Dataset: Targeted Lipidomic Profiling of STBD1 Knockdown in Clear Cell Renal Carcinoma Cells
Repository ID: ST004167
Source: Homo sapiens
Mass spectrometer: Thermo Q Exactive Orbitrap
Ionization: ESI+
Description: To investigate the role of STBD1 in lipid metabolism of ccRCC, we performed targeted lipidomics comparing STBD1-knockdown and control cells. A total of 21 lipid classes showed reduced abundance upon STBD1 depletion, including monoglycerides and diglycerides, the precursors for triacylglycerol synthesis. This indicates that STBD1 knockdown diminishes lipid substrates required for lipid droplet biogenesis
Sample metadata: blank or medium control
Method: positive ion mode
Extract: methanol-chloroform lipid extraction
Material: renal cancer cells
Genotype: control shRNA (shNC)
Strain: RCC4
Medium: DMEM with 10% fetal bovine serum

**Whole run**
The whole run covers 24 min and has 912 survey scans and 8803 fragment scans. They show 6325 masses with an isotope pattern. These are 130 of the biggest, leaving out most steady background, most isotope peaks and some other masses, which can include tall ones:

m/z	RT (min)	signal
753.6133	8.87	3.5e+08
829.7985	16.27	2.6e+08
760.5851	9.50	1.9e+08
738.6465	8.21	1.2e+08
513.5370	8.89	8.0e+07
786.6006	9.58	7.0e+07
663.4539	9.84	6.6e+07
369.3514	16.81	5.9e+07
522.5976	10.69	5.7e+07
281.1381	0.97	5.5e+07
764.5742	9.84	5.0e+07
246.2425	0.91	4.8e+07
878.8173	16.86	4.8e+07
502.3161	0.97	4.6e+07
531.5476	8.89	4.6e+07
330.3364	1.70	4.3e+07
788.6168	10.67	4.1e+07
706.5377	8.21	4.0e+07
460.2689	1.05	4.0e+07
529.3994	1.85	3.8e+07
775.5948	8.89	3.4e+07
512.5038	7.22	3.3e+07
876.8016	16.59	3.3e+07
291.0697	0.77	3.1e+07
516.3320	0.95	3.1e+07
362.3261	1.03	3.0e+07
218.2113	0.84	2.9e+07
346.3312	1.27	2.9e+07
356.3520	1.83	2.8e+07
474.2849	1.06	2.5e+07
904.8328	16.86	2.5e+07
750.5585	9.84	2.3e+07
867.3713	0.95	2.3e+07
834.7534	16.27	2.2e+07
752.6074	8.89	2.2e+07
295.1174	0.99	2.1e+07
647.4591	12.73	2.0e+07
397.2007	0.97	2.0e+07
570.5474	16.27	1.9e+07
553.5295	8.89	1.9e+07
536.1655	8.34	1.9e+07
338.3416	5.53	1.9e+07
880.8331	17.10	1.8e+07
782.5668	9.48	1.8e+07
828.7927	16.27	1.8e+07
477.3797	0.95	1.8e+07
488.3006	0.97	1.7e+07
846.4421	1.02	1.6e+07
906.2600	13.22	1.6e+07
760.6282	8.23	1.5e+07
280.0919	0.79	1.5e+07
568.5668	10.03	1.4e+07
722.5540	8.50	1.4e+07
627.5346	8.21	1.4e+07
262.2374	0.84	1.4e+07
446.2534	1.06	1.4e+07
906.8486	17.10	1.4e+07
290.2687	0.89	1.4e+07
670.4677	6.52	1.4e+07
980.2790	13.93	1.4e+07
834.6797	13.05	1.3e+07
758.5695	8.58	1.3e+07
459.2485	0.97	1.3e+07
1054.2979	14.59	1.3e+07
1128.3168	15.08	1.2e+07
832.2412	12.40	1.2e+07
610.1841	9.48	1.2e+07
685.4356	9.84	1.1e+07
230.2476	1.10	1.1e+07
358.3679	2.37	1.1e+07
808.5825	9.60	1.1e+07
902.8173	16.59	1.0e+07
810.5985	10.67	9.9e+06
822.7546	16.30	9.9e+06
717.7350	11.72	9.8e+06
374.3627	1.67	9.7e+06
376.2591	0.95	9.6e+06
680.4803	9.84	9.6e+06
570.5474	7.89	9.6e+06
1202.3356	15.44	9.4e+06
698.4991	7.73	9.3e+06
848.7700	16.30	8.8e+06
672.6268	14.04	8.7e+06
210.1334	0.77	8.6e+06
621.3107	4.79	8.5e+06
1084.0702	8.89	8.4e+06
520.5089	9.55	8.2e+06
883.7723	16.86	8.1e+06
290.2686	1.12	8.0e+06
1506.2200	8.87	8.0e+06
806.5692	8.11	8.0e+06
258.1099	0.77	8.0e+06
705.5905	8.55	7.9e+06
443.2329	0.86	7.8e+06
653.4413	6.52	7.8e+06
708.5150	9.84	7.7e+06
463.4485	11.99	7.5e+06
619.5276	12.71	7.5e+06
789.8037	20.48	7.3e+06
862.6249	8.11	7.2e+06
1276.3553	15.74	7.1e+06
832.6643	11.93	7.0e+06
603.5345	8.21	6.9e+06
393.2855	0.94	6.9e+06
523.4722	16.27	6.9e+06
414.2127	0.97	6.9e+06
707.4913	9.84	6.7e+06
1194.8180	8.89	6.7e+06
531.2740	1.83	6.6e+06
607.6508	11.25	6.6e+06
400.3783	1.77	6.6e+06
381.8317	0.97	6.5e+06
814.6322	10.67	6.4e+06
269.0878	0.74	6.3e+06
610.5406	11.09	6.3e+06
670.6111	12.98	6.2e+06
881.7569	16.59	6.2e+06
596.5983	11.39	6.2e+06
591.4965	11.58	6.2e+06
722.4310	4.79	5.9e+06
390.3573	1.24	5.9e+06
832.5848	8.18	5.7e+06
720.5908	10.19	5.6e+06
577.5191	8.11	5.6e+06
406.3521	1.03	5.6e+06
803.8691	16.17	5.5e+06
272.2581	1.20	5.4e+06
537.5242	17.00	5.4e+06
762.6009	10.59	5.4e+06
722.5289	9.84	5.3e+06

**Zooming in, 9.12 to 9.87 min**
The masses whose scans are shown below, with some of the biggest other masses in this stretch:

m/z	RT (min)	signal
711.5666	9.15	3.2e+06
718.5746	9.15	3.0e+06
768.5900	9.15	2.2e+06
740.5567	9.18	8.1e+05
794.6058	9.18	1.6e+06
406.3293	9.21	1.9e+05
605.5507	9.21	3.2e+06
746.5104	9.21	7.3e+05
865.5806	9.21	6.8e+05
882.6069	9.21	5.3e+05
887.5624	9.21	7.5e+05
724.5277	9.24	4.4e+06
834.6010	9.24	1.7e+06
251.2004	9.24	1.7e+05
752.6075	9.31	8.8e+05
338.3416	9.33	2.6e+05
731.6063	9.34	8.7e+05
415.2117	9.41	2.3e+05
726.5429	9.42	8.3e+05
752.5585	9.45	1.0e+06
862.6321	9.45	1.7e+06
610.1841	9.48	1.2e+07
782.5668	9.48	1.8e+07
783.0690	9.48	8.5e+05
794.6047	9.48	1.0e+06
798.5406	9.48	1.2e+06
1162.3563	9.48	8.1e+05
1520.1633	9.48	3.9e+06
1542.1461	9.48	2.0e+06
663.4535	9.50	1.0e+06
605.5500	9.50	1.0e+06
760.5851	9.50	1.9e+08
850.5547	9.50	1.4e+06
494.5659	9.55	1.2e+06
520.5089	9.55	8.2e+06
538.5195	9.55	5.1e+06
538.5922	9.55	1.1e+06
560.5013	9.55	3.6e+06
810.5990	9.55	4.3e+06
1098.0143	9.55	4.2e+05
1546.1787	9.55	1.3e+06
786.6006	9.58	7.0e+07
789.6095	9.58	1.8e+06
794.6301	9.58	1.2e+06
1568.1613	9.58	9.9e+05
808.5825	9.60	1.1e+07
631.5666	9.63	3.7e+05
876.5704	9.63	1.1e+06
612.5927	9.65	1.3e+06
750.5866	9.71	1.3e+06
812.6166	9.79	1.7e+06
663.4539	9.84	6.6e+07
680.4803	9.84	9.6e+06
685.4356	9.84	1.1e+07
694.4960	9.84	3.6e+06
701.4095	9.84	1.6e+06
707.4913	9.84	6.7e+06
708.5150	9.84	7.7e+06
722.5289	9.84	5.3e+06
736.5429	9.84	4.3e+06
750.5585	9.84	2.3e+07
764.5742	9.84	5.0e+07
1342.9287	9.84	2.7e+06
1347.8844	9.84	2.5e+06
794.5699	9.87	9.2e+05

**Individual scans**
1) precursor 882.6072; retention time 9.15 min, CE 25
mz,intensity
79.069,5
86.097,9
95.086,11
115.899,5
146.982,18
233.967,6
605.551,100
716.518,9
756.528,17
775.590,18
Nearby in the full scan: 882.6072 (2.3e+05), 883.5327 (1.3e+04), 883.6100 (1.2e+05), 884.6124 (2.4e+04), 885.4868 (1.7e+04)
Tentative composition C45H89NO13P+.

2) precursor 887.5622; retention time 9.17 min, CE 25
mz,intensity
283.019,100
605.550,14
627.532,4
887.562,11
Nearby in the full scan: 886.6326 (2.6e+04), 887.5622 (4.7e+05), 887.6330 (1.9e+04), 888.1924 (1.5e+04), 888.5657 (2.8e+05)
Elutes with scan 1, and together they fit one molecule, C45H85O13P, as [M+NH4]+ there and [M+Na]+ here. The ion is then C45H85NaO13P+.

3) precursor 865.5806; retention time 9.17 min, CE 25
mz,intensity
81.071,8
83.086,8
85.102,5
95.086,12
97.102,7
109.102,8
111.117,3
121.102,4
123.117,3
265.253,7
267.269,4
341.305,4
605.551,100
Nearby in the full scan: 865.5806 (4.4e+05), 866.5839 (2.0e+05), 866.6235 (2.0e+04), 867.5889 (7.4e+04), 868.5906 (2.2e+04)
Comes out with scan 1, and the two masses fit one molecule, C45H85O13P, as [M+NH4]+ there and [M+H]+ here. That would make the ion C45H86O13P+.

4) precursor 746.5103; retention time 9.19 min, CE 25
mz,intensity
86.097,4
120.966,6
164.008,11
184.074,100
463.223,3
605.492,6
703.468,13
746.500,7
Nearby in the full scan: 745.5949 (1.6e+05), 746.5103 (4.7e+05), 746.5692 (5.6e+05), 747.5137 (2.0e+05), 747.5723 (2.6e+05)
Tentative composition C41H74NNaO7P+. The spectrum may be mixed.
Peaks: 605.492 C39H66NaO3+; 164.008 C2H8NNaO4P+

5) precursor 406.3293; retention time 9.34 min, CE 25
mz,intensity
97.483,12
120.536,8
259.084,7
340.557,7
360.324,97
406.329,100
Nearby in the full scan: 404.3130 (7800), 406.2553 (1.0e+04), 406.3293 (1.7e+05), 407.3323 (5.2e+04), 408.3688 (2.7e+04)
Tentative composition C23H45NNaO3+. Another ion of the same compound would help confirm this.

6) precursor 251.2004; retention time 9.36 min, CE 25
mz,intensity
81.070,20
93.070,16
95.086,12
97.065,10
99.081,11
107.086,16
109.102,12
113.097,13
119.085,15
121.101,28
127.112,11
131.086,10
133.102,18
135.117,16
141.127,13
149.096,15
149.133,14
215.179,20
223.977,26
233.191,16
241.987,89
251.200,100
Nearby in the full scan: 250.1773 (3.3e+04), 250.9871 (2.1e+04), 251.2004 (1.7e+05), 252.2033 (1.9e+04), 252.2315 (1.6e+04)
Ion formula C16H27O2+; adduct and structure open.
Peaks: 251.200 C16H27O2+ (precursor); 233.191 C16H25O+; 149.133 C11H17+; 141.127 C9H17O+; 135.117 C10H15+; 133.102 C10H13+; 131.086 C10H11+; 127.112 C8H15O+; 121.101 C9H13+; 119.085 C9H11+; 113.097 C7H13O+; 109.102 C8H13+; 107.086 C8H11+; 99.081 C6H11O+; 97.065 C6H9O+; 95.086 C7H11+; 93.070 C7H9+; 81.070 C6H9+

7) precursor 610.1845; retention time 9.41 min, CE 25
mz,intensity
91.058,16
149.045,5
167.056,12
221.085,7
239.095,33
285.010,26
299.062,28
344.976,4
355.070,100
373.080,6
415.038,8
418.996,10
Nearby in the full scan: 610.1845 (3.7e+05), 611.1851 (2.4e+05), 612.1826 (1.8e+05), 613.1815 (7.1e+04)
Likely siloxane background ion.

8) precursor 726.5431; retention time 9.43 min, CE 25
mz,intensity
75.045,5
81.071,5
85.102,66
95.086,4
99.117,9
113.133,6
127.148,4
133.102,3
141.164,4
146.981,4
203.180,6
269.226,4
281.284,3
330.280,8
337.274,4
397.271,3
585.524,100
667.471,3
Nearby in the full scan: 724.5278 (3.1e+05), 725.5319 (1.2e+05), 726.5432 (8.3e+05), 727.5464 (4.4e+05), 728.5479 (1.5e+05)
Ion formula C41H77NO7P+; adduct and structure open.

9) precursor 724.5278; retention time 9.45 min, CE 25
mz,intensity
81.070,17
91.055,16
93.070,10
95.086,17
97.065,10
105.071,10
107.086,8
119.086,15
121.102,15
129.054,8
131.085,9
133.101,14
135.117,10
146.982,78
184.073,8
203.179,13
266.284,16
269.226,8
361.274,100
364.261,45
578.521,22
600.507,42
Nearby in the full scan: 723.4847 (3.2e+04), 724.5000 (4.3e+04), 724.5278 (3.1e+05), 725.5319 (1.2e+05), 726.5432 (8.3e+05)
Ion formula C41H75NO7P+; adduct and structure open.

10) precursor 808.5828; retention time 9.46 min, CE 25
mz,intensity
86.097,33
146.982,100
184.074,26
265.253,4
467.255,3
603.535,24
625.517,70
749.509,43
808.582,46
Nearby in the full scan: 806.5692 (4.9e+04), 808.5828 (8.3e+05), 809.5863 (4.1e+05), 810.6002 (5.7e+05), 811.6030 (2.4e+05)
Ion C44H84NNaO8P+, likely [M+Na]+ of C44H84NO8P; structure open. Class: Glycerophospholipids.
Peaks: 808.582 C44H84NNaO8P+ (precursor); 603.535 C37H72NaO4+; 265.253 C18H33O+; 146.982 C2H5NaO4P+; 86.097 C5H12N+

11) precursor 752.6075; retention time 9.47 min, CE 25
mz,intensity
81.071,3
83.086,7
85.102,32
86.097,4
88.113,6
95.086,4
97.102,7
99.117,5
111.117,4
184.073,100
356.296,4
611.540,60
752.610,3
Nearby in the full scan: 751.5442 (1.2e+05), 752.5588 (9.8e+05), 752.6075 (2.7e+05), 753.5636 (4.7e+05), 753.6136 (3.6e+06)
Fragments with one fitting formula: 97.102 C7H13+, 88.113 C5H14N+, 85.102 C6H13+, 83.086 C6H11+. The spectrum may be mixed.

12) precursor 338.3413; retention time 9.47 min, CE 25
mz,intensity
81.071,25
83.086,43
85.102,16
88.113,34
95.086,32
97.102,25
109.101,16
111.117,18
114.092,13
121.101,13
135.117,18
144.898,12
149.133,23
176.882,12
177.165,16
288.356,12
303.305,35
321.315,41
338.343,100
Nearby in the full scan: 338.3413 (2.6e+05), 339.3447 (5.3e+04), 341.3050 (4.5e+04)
Ion C22H44NO+, likely [M+H]+ of C22H43NO; structure open.
Peaks: 338.343 C22H44NO+ (precursor); 177.165 C13H21+; 149.133 C11H17+; 135.117 C10H15+; 121.101 C9H13+; 114.092 C6H12NO+; 111.117 C8H15+; 109.101 C8H13+; 97.102 C7H13+; 95.086 C7H11+; 88.113 C5H14N+; 85.102 C6H13+; 83.086 C6H11+; 81.071 C6H9+

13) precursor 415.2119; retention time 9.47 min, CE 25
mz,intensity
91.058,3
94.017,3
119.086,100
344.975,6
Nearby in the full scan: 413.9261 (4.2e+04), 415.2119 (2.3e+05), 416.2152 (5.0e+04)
Tentative composition C24H31O6+.
Peaks: 119.086 C9H11+

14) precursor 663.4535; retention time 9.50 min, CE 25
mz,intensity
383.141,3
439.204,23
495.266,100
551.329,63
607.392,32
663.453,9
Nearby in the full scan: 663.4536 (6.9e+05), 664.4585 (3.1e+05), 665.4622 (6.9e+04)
Likely Tris(2,4-di-tert-butylphenyl)phosphate, CC(C)(C)c1ccc(OP(=O)(Oc2ccc(C(C)(C)C)cc2C(C)(C)C)Oc2ccc(C(C)(C)C)cc2C(C)(C)C)c(C(C)(C)C)c1 (C42H63O4P, [M+H]+).

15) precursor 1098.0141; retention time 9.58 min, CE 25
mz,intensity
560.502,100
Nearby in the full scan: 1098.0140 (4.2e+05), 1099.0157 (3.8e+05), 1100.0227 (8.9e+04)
Tentative composition C68H134N2NaO6+. Another ion of the same compound would help confirm this. Much of the strong signal is not assigned to this ion.

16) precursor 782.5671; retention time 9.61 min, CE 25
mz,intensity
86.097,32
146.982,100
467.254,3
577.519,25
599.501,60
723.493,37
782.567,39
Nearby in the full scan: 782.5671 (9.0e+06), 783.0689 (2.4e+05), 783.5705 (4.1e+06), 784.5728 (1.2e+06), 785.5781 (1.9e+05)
Tentative composition C42H82NNaO8P+.
Peaks: 782.567 C42H82NNaO8P+ (precursor); 577.519 C35H70NaO4+; 146.982 C2H5NaO4P+; 86.097 C5H12N+

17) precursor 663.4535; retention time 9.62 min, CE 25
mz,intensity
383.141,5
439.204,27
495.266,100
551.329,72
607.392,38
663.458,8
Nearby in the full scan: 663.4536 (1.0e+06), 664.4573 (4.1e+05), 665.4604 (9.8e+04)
Likely Tris(2,4-di-tert-butylphenyl)phosphate, CC(C)(C)c1ccc(OP(=O)(Oc2ccc(C(C)(C)C)cc2C(C)(C)C)Oc2ccc(C(C)(C)C)cc2C(C)(C)C)c(C(C)(C)C)c1 (C42H63O4P, [M+H]+).

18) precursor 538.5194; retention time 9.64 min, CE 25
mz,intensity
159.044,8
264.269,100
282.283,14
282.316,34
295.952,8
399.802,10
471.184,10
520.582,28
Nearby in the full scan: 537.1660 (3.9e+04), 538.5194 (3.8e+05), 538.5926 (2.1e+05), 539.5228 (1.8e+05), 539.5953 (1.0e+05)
A weak lead: Cer 34:1;O2, C34H67NO3, [M+H]+. This scan alone may not settle the call.
Peaks: 282.316 C19H40N+; 264.269 C18H34N+

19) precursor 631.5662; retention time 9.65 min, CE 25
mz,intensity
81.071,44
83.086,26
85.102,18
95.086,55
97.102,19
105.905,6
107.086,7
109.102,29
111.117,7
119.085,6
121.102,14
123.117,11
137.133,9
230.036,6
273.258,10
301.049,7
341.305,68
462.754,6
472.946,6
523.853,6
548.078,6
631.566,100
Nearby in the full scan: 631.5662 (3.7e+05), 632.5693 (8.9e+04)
Tentative composition C41H75O4+.
Peaks: 631.566 C41H75O4+ (precursor); 273.258 C20H33+; 137.133 C10H17+; 123.117 C9H15+; 121.102 C9H13+; 119.085 C9H11+; 111.117 C8H15+; 109.102 C8H13+; 107.086 C8H11+; 97.102 C7H13+; 95.086 C7H11+; 85.102 C6H13+; 83.086 C6H11+; 81.071 C6H9+

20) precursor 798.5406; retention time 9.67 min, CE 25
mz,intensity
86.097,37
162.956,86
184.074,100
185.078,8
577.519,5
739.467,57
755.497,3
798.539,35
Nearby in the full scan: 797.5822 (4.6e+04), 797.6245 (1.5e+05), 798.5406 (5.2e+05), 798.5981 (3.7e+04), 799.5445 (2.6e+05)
Elutes with scan 16, and the two masses fit one molecule, C42H82NO8P, as [M+Na]+ there and [M+K]+ here. That would make the ion C42H82KNO8P+.
Peaks: 798.539 C42H82KNO8P+ (precursor); 162.956 C2H5KO4P+; 86.097 C5H12N+

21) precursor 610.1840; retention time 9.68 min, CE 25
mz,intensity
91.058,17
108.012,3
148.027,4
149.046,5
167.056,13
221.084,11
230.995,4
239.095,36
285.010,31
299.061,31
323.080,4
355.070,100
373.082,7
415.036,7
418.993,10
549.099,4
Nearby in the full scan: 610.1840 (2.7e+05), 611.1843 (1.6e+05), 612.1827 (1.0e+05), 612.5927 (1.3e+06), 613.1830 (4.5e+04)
Likely siloxane background ion.

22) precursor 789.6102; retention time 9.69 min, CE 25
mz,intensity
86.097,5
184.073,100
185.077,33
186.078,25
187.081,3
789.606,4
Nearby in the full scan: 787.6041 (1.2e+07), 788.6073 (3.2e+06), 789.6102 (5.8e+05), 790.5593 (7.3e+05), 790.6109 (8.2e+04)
Tentative composition C43H86N2O8P+. Another ion of the same compound would help confirm this.
Peaks: 789.606 C43H86N2O8P+ (precursor); 184.073 C5H15NO4P+; 86.097 C5H12N+

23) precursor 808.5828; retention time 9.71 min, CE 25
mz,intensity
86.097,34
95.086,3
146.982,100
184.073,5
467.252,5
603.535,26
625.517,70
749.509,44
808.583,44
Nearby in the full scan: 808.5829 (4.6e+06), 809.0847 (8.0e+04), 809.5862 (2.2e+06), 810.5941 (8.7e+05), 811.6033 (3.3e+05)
Ion C44H84NNaO8P+, likely [M+Na]+ of C44H84NO8P; structure open.
Peaks: 808.583 C44H84NNaO8P+ (precursor); 603.535 C37H72NaO4+; 146.982 C2H5NaO4P+; 86.097 C5H12N+

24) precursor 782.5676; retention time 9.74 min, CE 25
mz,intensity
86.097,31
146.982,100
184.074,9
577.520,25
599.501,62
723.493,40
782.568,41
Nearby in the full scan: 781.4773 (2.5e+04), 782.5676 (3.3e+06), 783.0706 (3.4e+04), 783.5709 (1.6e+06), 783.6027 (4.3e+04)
Comes out with scan 20, and together they fit one molecule, C42H82NO8P, as [M+K]+ there and [M+Na]+ here. So this ion is probably C42H82NNaO8P+.
Peaks: 782.568 C42H82NNaO8P+ (precursor); 577.520 C35H70NaO4+; 146.982 C2H5NaO4P+; 86.097 C5H12N+

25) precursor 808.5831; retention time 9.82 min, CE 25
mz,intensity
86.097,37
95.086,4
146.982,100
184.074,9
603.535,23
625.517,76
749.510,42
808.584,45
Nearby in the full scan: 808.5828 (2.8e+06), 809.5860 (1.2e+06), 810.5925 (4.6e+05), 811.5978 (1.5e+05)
Ion C44H84NNaO8P+, likely [M+Na]+ of C44H84NO8P; structure open.
Peaks: 808.584 C44H84NNaO8P+ (precursor); 603.535 C37H72NaO4+; 146.982 C2H5NaO4P+; 86.097 C5H12N+

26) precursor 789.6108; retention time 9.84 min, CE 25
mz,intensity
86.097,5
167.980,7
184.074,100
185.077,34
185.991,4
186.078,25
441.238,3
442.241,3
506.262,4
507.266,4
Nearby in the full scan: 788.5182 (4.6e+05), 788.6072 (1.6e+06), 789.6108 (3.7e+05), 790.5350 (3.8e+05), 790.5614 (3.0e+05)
A weak lead: PC 33:0, C41H82NO8P, [M+CH3CN+H]+. Another ion of the same compound would help confirm this.
Peaks: 184.074 C5H15NO4P+; 86.097 C5H12N+

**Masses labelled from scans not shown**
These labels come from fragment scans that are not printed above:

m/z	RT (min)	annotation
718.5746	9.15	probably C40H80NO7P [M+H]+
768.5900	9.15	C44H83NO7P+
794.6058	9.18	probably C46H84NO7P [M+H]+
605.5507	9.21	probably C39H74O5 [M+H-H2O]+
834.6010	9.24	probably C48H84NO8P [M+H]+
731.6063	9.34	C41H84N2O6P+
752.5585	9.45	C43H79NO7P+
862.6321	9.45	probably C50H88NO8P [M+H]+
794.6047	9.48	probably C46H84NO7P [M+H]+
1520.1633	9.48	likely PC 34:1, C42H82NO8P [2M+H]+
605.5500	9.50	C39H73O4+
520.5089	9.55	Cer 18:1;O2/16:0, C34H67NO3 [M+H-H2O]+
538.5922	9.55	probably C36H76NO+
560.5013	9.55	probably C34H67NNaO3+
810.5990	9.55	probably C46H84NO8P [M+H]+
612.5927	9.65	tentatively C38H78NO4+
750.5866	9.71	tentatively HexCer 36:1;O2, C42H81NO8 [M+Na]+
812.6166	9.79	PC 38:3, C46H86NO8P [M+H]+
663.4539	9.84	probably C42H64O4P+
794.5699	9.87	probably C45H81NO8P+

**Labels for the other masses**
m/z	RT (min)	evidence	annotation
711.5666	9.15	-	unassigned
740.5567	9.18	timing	probably [M+Na]+ of the molecule that gives 718.5746 (C40H80NO7P)
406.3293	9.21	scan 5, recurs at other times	tentatively C23H45NNaO3+ (perhaps background, or a peak's tail)
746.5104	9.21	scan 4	tentatively C41H74NNaO7P+ (the spectrum may be mixed)
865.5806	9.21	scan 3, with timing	probably [M+H]+ of the molecule that gives 887.5624 (C45H85O13P)
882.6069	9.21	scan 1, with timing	probably [M+NH4]+ of the molecule that gives 887.5624 (C45H85O13P)
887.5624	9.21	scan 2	probably C45H85NaO13P+, which with 865.5806 and 882.6069 fits [M+Na]+ of C45H85O13P
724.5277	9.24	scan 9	probably C41H75NO7P+
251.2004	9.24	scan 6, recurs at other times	C16H27O2+ (perhaps background, or a peak's tail)
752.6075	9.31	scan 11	unassigned
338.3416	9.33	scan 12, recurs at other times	probably C22H43NO [M+H]+ (perhaps background, or a peak's tail)
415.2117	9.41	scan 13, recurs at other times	tentatively C24H31O6+ (perhaps background, or a peak's tail)
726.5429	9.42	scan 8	probably C41H77NO7P+
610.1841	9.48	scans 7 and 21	probably a siloxane background ion
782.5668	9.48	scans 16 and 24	tentatively C42H82NNaO8P+
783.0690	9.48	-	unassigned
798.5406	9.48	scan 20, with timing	probably [M+K]+ of the molecule that gives 1520.1633 (likely PC 34:1)
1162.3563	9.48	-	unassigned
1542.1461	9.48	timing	probably [2M+Na]+ of the molecule that gives 1520.1633 (likely PC 34:1)
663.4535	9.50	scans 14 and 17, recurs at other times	likely Tris(2,4-di-tert-butylphenyl)phosphate, C42H63O4P [M+H]+, usually a lab contaminant (perhaps background, or a peak's tail)
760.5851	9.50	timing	probably [M+H]+ of the molecule that gives 1520.1633 (likely PC 34:1)
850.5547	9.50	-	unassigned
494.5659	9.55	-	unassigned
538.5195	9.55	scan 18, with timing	probably [M+H]+ of the molecule that gives 520.5089 (Cer 18:1;O2/16:0)
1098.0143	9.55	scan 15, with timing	probably [2M+Na]+ of the molecule that gives 520.5089 (Cer 18:1;O2/16:0)
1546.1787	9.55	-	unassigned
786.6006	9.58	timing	probably [M+H]+ of the molecule that gives 808.5825 (C44H84NO8P)
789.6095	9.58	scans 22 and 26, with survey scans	probably an isotope peak of 786.6006, and not the ion that its scan alone suggests
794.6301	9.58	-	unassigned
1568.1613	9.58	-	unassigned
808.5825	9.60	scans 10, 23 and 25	probably C44H84NO8P [M+Na]+
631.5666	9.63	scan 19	tentatively C41H75O4+
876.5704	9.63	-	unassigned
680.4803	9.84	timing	probably [M+NH4]+ of the molecule that gives 663.4539 (C42H63O4P)
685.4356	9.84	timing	probably [M+Na]+ of the molecule that gives 663.4539 (C42H63O4P)
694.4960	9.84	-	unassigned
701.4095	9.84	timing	probably [M+K]+ of the molecule that gives 663.4539 (C42H63O4P)
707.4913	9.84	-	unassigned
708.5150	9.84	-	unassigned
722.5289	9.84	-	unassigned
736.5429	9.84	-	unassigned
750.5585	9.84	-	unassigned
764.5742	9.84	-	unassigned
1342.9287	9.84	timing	probably [2M+NH4]+ of the molecule that gives 663.4539 (C42H63O4P)
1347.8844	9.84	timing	probably [2M+Na]+ of the molecule that gives 663.4539 (C42H63O4P)

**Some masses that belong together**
- At 9.15 min, 2 masses probably come from one molecule, C40H80NO7P: 718.5746 [M+H]+ and 740.5567 [M+Na]+.
- At 9.21 min, 3 masses probably come from one molecule, C45H85O13P: 887.5624 [M+Na]+, 865.5806 [M+H]+ and 882.6069 [M+NH4]+.
- At 9.48 min, 4 masses probably come from one molecule, likely PC 34:1 (C42H82NO8P): 1520.1633 [2M+H]+, 760.5851 [M+H]+, 798.5406 [M+K]+ and 1542.1461 [2M+Na]+.
- At 9.55 min, 3 masses probably come from one molecule, Cer 18:1;O2/16:0 (C34H67NO3): 520.5089 [M+H-H2O]+, 538.5195 [M+H]+ and 1098.0143 [2M+Na]+.
- At 9.60 min, 2 masses probably come from one molecule, C44H84NO8P: 808.5825 [M+Na]+ and 786.6006 [M+H]+.
- At 9.84 min, 6 masses probably come from one molecule, C42H63O4P: 663.4539 [M+H]+, 685.4356 [M+Na]+, 680.4803 [M+NH4]+, 701.4095 [M+K]+, 1347.8844 [2M+Na]+ and 1342.9287 [2M+NH4]+.